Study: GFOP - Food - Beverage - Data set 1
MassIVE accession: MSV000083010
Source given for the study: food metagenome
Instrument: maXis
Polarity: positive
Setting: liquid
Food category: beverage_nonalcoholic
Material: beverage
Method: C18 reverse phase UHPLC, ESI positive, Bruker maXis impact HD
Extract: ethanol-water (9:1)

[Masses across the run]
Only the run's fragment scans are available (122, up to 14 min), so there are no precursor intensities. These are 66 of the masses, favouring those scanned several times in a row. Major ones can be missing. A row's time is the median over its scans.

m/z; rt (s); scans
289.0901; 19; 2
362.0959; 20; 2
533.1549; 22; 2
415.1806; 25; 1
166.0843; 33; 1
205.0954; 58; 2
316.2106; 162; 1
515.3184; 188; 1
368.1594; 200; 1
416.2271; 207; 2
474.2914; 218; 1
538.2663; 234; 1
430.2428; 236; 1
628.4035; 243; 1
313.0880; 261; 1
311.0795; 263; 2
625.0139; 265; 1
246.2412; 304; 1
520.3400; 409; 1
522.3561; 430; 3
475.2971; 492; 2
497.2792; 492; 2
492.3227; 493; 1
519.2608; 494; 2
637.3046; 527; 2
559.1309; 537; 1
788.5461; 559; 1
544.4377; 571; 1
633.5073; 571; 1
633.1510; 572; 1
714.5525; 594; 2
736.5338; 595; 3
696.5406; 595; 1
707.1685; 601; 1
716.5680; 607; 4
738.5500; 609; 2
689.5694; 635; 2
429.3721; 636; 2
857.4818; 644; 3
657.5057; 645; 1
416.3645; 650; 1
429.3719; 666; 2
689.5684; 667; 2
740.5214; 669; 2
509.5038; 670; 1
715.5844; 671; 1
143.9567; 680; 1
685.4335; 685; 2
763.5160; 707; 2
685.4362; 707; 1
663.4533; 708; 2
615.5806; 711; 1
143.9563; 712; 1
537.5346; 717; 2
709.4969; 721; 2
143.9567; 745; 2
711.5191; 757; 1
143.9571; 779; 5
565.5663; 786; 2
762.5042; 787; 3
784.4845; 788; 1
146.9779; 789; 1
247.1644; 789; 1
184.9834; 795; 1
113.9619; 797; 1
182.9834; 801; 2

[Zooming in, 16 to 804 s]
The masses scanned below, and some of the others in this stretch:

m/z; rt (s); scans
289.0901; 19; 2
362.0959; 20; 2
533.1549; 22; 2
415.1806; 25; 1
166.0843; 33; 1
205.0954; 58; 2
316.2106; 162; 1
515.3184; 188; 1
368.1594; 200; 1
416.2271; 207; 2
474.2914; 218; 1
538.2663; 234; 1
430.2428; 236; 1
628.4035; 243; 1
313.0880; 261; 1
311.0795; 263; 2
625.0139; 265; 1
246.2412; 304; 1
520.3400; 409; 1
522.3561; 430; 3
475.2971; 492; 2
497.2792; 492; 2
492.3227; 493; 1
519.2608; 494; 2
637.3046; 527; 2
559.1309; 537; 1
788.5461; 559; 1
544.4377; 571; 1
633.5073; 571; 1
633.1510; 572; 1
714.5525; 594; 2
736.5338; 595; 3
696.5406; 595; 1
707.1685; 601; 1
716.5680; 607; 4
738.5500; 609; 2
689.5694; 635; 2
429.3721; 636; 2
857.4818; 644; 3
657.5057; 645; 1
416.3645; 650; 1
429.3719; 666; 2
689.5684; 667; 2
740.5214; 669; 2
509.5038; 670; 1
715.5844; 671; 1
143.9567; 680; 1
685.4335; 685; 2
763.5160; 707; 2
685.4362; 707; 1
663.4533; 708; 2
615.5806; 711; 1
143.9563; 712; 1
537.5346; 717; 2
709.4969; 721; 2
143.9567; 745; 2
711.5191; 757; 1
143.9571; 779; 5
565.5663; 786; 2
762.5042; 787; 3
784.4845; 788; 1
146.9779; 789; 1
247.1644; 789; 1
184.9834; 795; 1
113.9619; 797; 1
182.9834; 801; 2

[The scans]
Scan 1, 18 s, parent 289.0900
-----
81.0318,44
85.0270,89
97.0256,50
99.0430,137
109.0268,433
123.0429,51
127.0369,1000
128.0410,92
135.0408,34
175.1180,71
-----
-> Ion formula C12H17O8+; adduct and structure open. A better scan would help confirm this. Much of the strong signal is not assigned to this ion.

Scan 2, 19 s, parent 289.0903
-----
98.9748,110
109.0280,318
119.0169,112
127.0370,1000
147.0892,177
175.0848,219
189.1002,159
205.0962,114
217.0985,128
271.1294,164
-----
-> Ion formula C12H17O8+; adduct and structure open. A better scan would help confirm this. Much of the strong signal is not assigned to this ion.

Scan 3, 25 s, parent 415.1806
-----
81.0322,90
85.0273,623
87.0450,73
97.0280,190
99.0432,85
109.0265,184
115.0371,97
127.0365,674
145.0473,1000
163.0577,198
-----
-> By mass alone: 87.0450 C4H7O2+.

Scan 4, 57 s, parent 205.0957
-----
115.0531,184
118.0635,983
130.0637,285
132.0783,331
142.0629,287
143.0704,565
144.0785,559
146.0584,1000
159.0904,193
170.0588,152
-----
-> Tentative composition C9H14N2NaO2+. Another ion of the same compound would help confirm this. Confidence 0.69.
Peak formulas, by exact mass:
  146.0584 = C7H9NNaO+ loss of C2H5NO
  144.0785 = C8H11NNa+ loss of CH3NO2
  143.0704 = C8H10NNa+•
  142.0629 = C8H9NNa+ loss of CH5NO2
  132.0783 = C7H11NNa+ loss of C2H3NO2
  130.0637 = C7H9NNa+ loss of C2H5NO2
  118.0635 = C6H9NNa+ loss of C3H5NO2

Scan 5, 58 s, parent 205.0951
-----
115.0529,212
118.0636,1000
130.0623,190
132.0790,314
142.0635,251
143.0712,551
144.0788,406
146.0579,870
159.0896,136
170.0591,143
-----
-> Ion C9H14N2NaO2+, likely [M+Na]+ of C9H14N2O2; structure open. Another ion of the same compound would help confirm this. Confidence 0.86.
Peak formulas, by exact mass:
  159.0896 = C8H12N2Na+ loss of CH2O2
  146.0579 = C7H9NNaO+ loss of C2H5NO
  144.0788 = C8H11NNa+ loss of CH3NO2
  143.0712 = C8H10NNa+•
  142.0635 = C8H9NNa+ loss of CH5NO2
  132.0790 = C7H11NNa+ loss of C2H3NO2
  130.0623 = C7H9NNa+ loss of C2H5NO2
  118.0636 = C6H9NNa+ loss of C3H5NO2

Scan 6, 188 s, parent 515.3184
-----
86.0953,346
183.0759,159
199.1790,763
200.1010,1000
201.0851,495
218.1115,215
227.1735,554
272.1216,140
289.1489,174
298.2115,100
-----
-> No annotation.

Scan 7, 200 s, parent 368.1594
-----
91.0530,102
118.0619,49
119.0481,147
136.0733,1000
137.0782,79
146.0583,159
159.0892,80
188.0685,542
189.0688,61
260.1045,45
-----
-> [M+H]+ of C20H21N3O4; probably YW dipeptide, NC(Cc1ccc(O)cc1)C(=O)NC(Cc1c[nH]c2ccccc12)C(=O)O or a near isomer. Confidence 0.74.
Peak formulas, by exact mass:
  189.0688 = C15H9+ loss of C5H13N3O4
  118.0619 = C3H8N3O2+

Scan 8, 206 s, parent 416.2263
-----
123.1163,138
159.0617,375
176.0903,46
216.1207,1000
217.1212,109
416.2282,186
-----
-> Tentative composition C20H34NO8+. A better scan would help confirm this. Much of the strong signal is not assigned to this ion.

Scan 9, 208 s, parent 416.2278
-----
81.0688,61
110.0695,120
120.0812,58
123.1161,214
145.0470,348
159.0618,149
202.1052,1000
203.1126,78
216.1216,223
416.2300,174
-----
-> Ion formula C20H34NO8+; adduct and structure open. A better scan would help confirm this. Much of the strong signal is not assigned to this ion.

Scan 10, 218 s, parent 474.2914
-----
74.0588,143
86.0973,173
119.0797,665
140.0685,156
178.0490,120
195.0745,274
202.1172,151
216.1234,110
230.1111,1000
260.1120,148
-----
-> By mass alone: 86.0973 C5H12N+. Often a marker: 86.0973 (leucine or isoleucine immonium); isomers are possible.

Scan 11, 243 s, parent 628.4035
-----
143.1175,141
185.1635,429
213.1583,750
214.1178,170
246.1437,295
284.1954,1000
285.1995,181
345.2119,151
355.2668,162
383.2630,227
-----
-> Tentative composition C29H54N7O8+. Confidence 0.77.
Peak formulas, by exact mass:
  355.2668 = C13H35N6O5+
  246.1437 = C10H20N3O4+
  214.1178 = C9H16N3O3+
  143.1175 = C7H15N2O+
Ranked candidates for C29H53N7O8 [M+H]+:
  0.11 CCC(C)C(NC(=O)C(CC(C)C)NC(=O)C(CC(N)=O)NC(=O)C(NC(=O)C(N)C(C)C)C(C)CC)C(=O)NCC(=O)O
  0.05 CC(C)CC(NC(=O)C(CC(C)C)NC(=O)C(NC(=O)C(C)N)C(C)C)C(=O)NC(C(=O)NC(CC(N)=O)C(=O)O)C(C)C (in silico)
  0.03 CC(C)CC(NC(=O)C(CC(C)C)NC(=O)C(NC(=O)C(C)NC(=O)C(N)C(C)C)C(C)C)C(=O)NC(CC(N)=O)C(=O)O (in silico)
  0.81 other

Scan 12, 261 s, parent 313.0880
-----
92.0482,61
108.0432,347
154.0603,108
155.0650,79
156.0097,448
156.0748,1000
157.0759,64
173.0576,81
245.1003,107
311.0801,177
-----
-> Tentative composition C12H15N4O4S+. The selected precursor is its M+2 isotope peak.

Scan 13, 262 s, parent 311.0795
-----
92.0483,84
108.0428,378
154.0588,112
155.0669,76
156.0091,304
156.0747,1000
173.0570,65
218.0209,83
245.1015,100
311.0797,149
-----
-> Tentative composition C12H15N4O4S+. A better scan would help confirm this. Much of the strong signal is not assigned to this ion.

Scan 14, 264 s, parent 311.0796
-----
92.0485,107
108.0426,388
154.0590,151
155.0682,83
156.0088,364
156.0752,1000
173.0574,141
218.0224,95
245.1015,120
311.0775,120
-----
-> [M+H]+ of C12H14N4O4S, probably Sulfadimethoxine, COc1cc(NS(=O)(=O)c2ccc(N)cc2)nc(OC)n1.

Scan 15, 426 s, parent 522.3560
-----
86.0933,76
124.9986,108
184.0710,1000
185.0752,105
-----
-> Ion formula C26H53NO7P+; adduct and structure open. A better scan would help confirm this.

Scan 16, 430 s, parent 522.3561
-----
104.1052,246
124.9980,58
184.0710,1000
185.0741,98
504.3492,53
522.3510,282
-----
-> Ion formula C26H53NO7P+; adduct and structure open. A better scan would help confirm this.

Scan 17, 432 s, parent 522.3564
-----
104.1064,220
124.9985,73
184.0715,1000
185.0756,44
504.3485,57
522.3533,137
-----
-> Ion formula C26H53NO7P+; adduct and structure open. A better scan would help confirm this.

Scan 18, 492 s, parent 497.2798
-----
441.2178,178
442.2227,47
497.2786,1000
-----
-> [M+Na]+ of C28H43O4P; best candidate, uncertain: bis(2,4-ditert-butylphenyl) hydrogen phosphate, CC(C)(C)c1ccc(OP(=O)(O)Oc2ccc(C(C)(C)C)cc2C(C)(C)C)c(C(C)(C)C)c1. Another ion of the same compound would help confirm this. Confidence 0.52.
Peak formulas, by exact mass:
  497.2786 = C28H43NaO4P+ (precursor)
  441.2178 = C24H35NaO4P+ loss of C4H8

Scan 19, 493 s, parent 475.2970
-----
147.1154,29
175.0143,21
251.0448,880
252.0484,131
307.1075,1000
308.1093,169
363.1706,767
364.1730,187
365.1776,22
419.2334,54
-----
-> Elutes with scan 18, and together they fit one molecule, C28H43O4P, as [M+Na]+ there and [M+H]+ here. So this ion is probably C28H44O4P+.
Peak formulas, by exact mass:
  419.2334 = C24H36O4P+ loss of C4H8
  363.1706 = C20H28O4P+ loss of C8H16
  307.1075 = C16H20O4P+ loss of C12H24
Ranked candidates for C28H43O4P [M+H]+:
  0.36 bis(2,4-ditert-butylphenyl) hydrogen phosphate, CC(C)(C)c1ccc(OP(=O)(O)Oc2ccc(C(C)(C)C)cc2C(C)(C)C)c(C(C)(C)C)c1
  0.05 bis(2,6-ditert-butylphenyl) hydrogen phosphate, CC(C)(C)c1cccc(C(C)(C)C)c1OP(=O)(O)Oc1c(C(C)(C)C)cccc1C(C)(C)C
  0.03 bis(4-tert-butylphenyl) 2-ethylhexyl phosphate, CCCCC(CC)COP(=O)(Oc1ccc(C(C)(C)C)cc1)Oc1ccc(C(C)(C)C)cc1
  0.03 CC(C)(C)CC(C)(C)c1ccc(OP(=O)(O)Oc2ccc(C(C)(C)CC(C)(C)C)cc2)cc1
  0.53 other

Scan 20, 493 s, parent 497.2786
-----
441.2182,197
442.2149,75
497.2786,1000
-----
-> [M+Na]+ of C28H43O4P; best candidate, uncertain: bis(2,4-ditert-butylphenyl) hydrogen phosphate, CC(C)(C)c1ccc(OP(=O)(O)Oc2ccc(C(C)(C)C)cc2C(C)(C)C)c(C(C)(C)C)c1. Confidence 0.52. Class: Organic phosphoric acids and derivatives. Another ion of the same compound would help confirm this.
Peak formulas, by exact mass:
  497.2786 = C28H43NaO4P+ (precursor)
  441.2182 = C24H35NaO4P+ loss of C4H8

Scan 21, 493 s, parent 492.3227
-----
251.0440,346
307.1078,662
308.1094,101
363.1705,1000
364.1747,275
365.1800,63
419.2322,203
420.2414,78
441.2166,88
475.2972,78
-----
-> Elutes with scan 18, and together they fit one molecule, C28H43O4P, as [M+Na]+ there and [M+NH4]+ here. [M+NH4]+ of C28H43O4P; best candidate, uncertain: bis(2,4-ditert-butylphenyl) hydrogen phosphate, CC(C)(C)c1ccc(OP(=O)(O)Oc2ccc(C(C)(C)C)cc2C(C)(C)C)c(C(C)(C)C)c1. Confidence 0.63. Class: Organic phosphoric acids and derivatives.
Peak formulas, by exact mass:
  475.2972 = C28H44O4P+ loss of NH3
  419.2322 = C24H36O4P+ loss of C4H11N
  363.1705 = C20H28O4P+ loss of C8H19N
  307.1078 = C16H20O4P+ loss of C12H27N
Ranked candidates for C28H43O4P [M+NH4]+:
  0.63 bis(2,4-ditert-butylphenyl) hydrogen phosphate, CC(C)(C)c1ccc(OP(=O)(O)Oc2ccc(C(C)(C)C)cc2C(C)(C)C)c(C(C)(C)C)c1
  0.04 bis(2,6-ditert-butylphenyl) hydrogen phosphate, CC(C)(C)c1cccc(C(C)(C)C)c1OP(=O)(O)Oc1c(C(C)(C)C)cccc1C(C)(C)C
  0.03 bis(3,5-ditert-butylphenyl) hydrogen phosphate, CC(C)(C)c1cc(OP(=O)(O)Oc2cc(C(C)(C)C)cc(C(C)(C)C)c2)cc(C(C)(C)C)c1
  0.30 other

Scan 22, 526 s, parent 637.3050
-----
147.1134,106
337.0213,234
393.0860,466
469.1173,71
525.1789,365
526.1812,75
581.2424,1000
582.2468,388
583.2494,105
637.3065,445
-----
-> Tentative composition C33H51O8P2+. Confidence 0.58.
Peak formulas, by exact mass:
  637.3065 = C33H51O8P2+ (precursor)
  581.2424 = C29H43O8P2+ loss of C4H8
  525.1789 = C25H35O8P2+ loss of C8H16
  469.1173 = C21H27O8P2+ loss of C12H24
  393.0860 = C15H23O8P2+
Ranked candidates for C33H50O8P2 [M+H]+:
  0.47 CC(C)(C)c1ccc(OP2(=O)OCC3(CO2)COP(=O)(Oc2ccc(C(C)(C)C)cc2C(C)(C)C)OC3)c(C(C)(C)C)c1
  0.53 other

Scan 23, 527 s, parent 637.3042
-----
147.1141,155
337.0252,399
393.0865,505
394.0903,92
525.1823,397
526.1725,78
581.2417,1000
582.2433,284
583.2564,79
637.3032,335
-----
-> Tentative composition C33H51O8P2+. Confidence 0.58.
Peak formulas, by exact mass:
  637.3032 = C33H51O8P2+ (precursor)
  583.2564 = C29H45O8P2+ loss of C4H6
  581.2417 = C29H43O8P2+ loss of C4H8
  525.1823 = C25H35O8P2+ loss of C8H16
  393.0865 = C15H23O8P2+
Ranked candidates for C33H50O8P2 [M+H]+:
  0.47 CC(C)(C)c1ccc(OP2(=O)OCC3(CO2)COP(=O)(Oc2ccc(C(C)(C)C)cc2C(C)(C)C)OC3)c(C(C)(C)C)c1
  0.53 other

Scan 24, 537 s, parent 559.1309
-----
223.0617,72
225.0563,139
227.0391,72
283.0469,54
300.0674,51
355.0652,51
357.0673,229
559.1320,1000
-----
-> Reads as siloxane background ion. A better scan would help confirm this. Confidence 0.93.

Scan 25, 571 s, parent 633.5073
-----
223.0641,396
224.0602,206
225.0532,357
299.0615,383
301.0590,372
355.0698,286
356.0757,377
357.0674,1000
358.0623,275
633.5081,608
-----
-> Ion formula C37H70NaO6+; adduct and structure open. A better scan would help confirm this.

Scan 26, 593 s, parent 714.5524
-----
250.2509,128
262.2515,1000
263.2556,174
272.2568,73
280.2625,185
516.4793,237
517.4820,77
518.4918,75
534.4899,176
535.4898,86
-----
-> Tentatively the lipid HexCer 34:2;O3 (C40H75NO9, [M+H]+). Confidence 0.53.
Peak formulas, by exact mass:
  535.4898 = C38H63O+
  534.4899 = C34H64NO3+ loss of C6H12O6
  518.4918 = C34H64NO2+ loss of C6H12O7
  516.4793 = C34H62NO2+ loss of C6H14O7
  280.2625 = C18H34NO+
  272.2568 = C16H34NO2+
  262.2515 = C18H32N+

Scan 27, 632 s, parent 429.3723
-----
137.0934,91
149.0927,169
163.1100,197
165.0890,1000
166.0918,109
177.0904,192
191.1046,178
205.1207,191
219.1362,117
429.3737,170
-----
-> Ion formula C29H49O2+; adduct and structure open. A better scan would help confirm this. Much of the strong signal is not assigned to this ion.

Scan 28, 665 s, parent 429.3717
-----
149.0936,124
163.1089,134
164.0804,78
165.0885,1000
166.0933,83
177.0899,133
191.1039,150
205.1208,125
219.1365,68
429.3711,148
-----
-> Ion formula C29H49O2+; adduct and structure open. A better scan would help confirm this. Much of the strong signal is not assigned to this ion.

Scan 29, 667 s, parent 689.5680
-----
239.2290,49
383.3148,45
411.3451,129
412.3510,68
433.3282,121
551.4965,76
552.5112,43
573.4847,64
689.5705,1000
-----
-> Ion C41H78NaO6+, likely [M+Na]+ of C41H78O6; structure open. Confidence 0.97.
Peak formulas, by exact mass:
  689.5705 = C41H78NaO6+ (precursor)
  573.4847 = C35H66NaO4+ loss of C6H12O2
  433.3282 = C25H46NaO4+

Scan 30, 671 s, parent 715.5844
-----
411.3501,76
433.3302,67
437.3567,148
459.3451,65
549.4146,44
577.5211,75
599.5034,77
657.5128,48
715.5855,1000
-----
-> Ion formula C43H80NaO6+; adduct and structure open.

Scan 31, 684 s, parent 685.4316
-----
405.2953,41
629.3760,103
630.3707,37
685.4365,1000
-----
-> Tentative composition C42H63NaO4P+. Another ion of the same compound would help confirm this. Confidence 0.54.
Peak formulas, by exact mass:
  685.4365 = C42H63NaO4P+ (precursor)
  629.3760 = C38H55NaO4P+ loss of C4H8

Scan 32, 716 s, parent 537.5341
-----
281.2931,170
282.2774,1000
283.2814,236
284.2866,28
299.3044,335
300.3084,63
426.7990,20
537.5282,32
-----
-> Tentatively N-[2-(hexadecanoylamino)ethyl]hexadecanamide, CCCCCCCCCCCCCCCC(=O)NCCNC(=O)CCCCCCCCCCCCCCC or a related isomer (C34H68N2O2, [M+H]+). A better scan would help confirm this. Confidence 0.59.
Peak formulas, by exact mass:
  299.3044 = C18H39N2O+
  282.2774 = C18H36NO+

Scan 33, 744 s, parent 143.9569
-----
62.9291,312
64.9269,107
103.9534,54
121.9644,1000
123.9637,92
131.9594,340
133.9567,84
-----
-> Reads as inorganic or metal-containing ion. Confidence 0.80.

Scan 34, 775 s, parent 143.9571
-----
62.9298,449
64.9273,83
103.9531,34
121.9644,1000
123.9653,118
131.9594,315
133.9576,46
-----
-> Reads as inorganic or metal-containing ion. Confidence 0.80.

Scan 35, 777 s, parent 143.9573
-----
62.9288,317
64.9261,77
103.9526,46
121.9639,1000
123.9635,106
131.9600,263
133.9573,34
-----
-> Reads as inorganic or metal-containing ion. Confidence 0.80.

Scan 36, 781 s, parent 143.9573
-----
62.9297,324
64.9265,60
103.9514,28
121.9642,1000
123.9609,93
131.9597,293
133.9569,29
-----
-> Reads as inorganic or metal-containing ion. Confidence 0.80.

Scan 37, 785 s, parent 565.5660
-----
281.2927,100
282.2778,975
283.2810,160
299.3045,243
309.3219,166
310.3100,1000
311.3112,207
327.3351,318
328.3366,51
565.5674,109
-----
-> Tentatively N-[2-(hexadecanoylamino)ethyl]octadecanamide, CCCCCCCCCCCCCCCCCC(=O)NCCNC(=O)CCCCCCCCCCCCCCC or a related isomer (C36H72N2O2, [M+H]+). Confidence 0.64.
Peak formulas, by exact mass:
  565.5674 = C36H73N2O2+ (precursor)
  327.3351 = C20H43N2O+
  310.3100 = C20H40NO+
  299.3045 = C18H39N2O+
  282.2778 = C18H36NO+

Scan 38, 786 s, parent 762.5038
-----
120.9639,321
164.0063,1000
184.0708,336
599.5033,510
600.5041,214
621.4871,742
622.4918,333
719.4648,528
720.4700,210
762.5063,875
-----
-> Ion formula C41H74NNaO8P+; adduct and structure open. Confidence 0.95. Class: Glycerophospholipids.
Peak formulas, by exact mass:
  762.5063 = C41H74NNaO8P+ (precursor)
  719.4648 = C39H69NaO8P+ loss of C2H5N

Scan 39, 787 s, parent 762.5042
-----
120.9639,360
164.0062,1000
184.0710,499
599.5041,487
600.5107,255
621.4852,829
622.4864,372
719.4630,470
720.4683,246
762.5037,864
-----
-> Ion formula C41H74NNaO8P+; adduct and structure open. Confidence 0.95. Class: Glycerophospholipids.
Peak formulas, by exact mass:
  762.5037 = C41H74NNaO8P+ (precursor)
  720.4683 = C39H70NaO8P+•
  719.4630 = C39H69NaO8P+ loss of C2H5N
  621.4852 = C39H66NaO4+ loss of C2H8NO4P

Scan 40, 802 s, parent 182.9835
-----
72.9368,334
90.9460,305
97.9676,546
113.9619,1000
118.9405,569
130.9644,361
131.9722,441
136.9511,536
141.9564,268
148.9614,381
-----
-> Reads as inorganic or metal-containing ion. Confidence 0.80.

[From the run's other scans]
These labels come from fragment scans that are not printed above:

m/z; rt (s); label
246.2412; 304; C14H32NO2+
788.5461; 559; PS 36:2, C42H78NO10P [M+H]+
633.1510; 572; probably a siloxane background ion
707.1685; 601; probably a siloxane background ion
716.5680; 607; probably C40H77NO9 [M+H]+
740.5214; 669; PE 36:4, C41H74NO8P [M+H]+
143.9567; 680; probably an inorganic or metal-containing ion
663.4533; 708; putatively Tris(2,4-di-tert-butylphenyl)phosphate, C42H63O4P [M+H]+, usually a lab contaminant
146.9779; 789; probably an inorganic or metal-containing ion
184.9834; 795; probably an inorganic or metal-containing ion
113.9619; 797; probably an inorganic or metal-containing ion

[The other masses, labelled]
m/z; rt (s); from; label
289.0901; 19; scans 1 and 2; probably C12H17O8+ (the spectrum may be mixed)
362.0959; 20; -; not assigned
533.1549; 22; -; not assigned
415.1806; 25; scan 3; not assigned
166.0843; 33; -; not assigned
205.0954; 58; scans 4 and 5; probably C9H14N2O2 [M+Na]+
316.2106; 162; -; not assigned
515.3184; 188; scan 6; not assigned
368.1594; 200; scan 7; likely YW dipeptide or an isomer, C20H21N3O4 [M+H]+
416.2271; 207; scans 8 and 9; tentatively C20H34NO8+ (the spectrum may be mixed)
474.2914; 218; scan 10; not assigned
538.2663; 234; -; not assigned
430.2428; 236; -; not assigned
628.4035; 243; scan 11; tentatively C29H54N7O8+
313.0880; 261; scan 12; perhaps an isotope peak of C12H15N4O4S+
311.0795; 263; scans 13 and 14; likely Sulfadimethoxine, C12H14N4O4S [M+H]+, often an added standard
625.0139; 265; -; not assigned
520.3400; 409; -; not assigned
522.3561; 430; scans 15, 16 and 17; probably C26H53NO7P+
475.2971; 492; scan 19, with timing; probably [M+H]+ of the molecule that gives 492.3227 (C28H43O4P), usually a lab contaminant
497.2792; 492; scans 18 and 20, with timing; probably [M+Na]+ of the molecule that gives 492.3227 (C28H43O4P), usually a lab contaminant
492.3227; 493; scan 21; tentatively bis(2,4-ditert-butylphenyl) hydrogen phosphate, C28H43O4P [M+NH4]+, usually a lab contaminant
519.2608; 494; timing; probably [M+2Na-H]+ of the molecule that gives 492.3227 (C28H43O4P), usually a lab contaminant
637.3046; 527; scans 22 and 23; tentatively C33H51O8P2+
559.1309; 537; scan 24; probably a siloxane background ion
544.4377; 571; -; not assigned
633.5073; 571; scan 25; probably C37H70NaO6+
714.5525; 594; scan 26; tentatively HexCer 34:2;O3, C40H75NO9 [M+H]+
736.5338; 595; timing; probably [M+Na]+ of the molecule that gives 714.5525 (tentatively HexCer 34:2;O3)
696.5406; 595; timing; probably [M+H-H2O]+ of the molecule that gives 714.5525 (tentatively HexCer 34:2;O3)
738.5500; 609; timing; probably [M+Na]+ of the molecule that gives 716.5680 (C40H77NO9)
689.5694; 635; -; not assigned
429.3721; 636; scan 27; probably C29H49O2+ (the spectrum may be mixed)
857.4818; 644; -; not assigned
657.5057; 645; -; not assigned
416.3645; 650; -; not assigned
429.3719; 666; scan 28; probably C29H49O2+ (the spectrum may be mixed)
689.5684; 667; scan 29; probably C41H78O6 [M+Na]+
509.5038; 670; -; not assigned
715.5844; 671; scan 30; probably C43H80NaO6+
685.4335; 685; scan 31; tentatively C42H63NaO4P+
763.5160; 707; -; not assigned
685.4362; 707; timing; probably [M+Na]+ of the molecule that gives 663.4533 (putatively Tris(2,4-di-tert-butylphenyl)phosphate), usually a lab contaminant
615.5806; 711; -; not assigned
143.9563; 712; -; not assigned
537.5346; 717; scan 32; tentatively N-[2-(hexadecanoylamino)ethyl]hexadecanamide or an isomer, C34H68N2O2 [M+H]+, usually a lab contaminant
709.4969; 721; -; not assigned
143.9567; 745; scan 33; probably an inorganic or metal-containing ion
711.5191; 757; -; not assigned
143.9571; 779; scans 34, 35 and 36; probably an inorganic or metal-containing ion
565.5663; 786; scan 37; tentatively N-[2-(hexadecanoylamino)ethyl]octadecanamide or an isomer, C36H72N2O2 [M+H]+, usually a lab contaminant
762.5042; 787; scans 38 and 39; C41H74NNaO8P+
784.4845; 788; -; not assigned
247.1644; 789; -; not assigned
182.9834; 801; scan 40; probably an inorganic or metal-containing ion

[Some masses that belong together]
- At 493 s, 4 masses probably come from one molecule, tentatively bis(2,4-ditert-butylphenyl) hydrogen phosphate (C28H43O4P), usually a lab contaminant: 492.3227 [M+NH4]+, 475.2971 [M+H]+, 497.2792 [M+Na]+ and 519.2608 [M+2Na-H]+.
- At 594 s, 3 masses probably come from one molecule, tentatively HexCer 34:2;O3 (C40H75NO9): 714.5525 [M+H]+, 736.5338 [M+Na]+ and 696.5406 [M+H-H2O]+.
- At 607 s, 2 masses probably come from one molecule, C40H77NO9: 716.5680 [M+H]+ and 738.5500 [M+Na]+.
- At 708 s, 2 masses probably come from one molecule, putatively Tris(2,4-di-tert-butylphenyl)phosphate (C42H63O4P), usually a lab contaminant: 663.4533 [M+H]+ and 685.4362 [M+Na]+.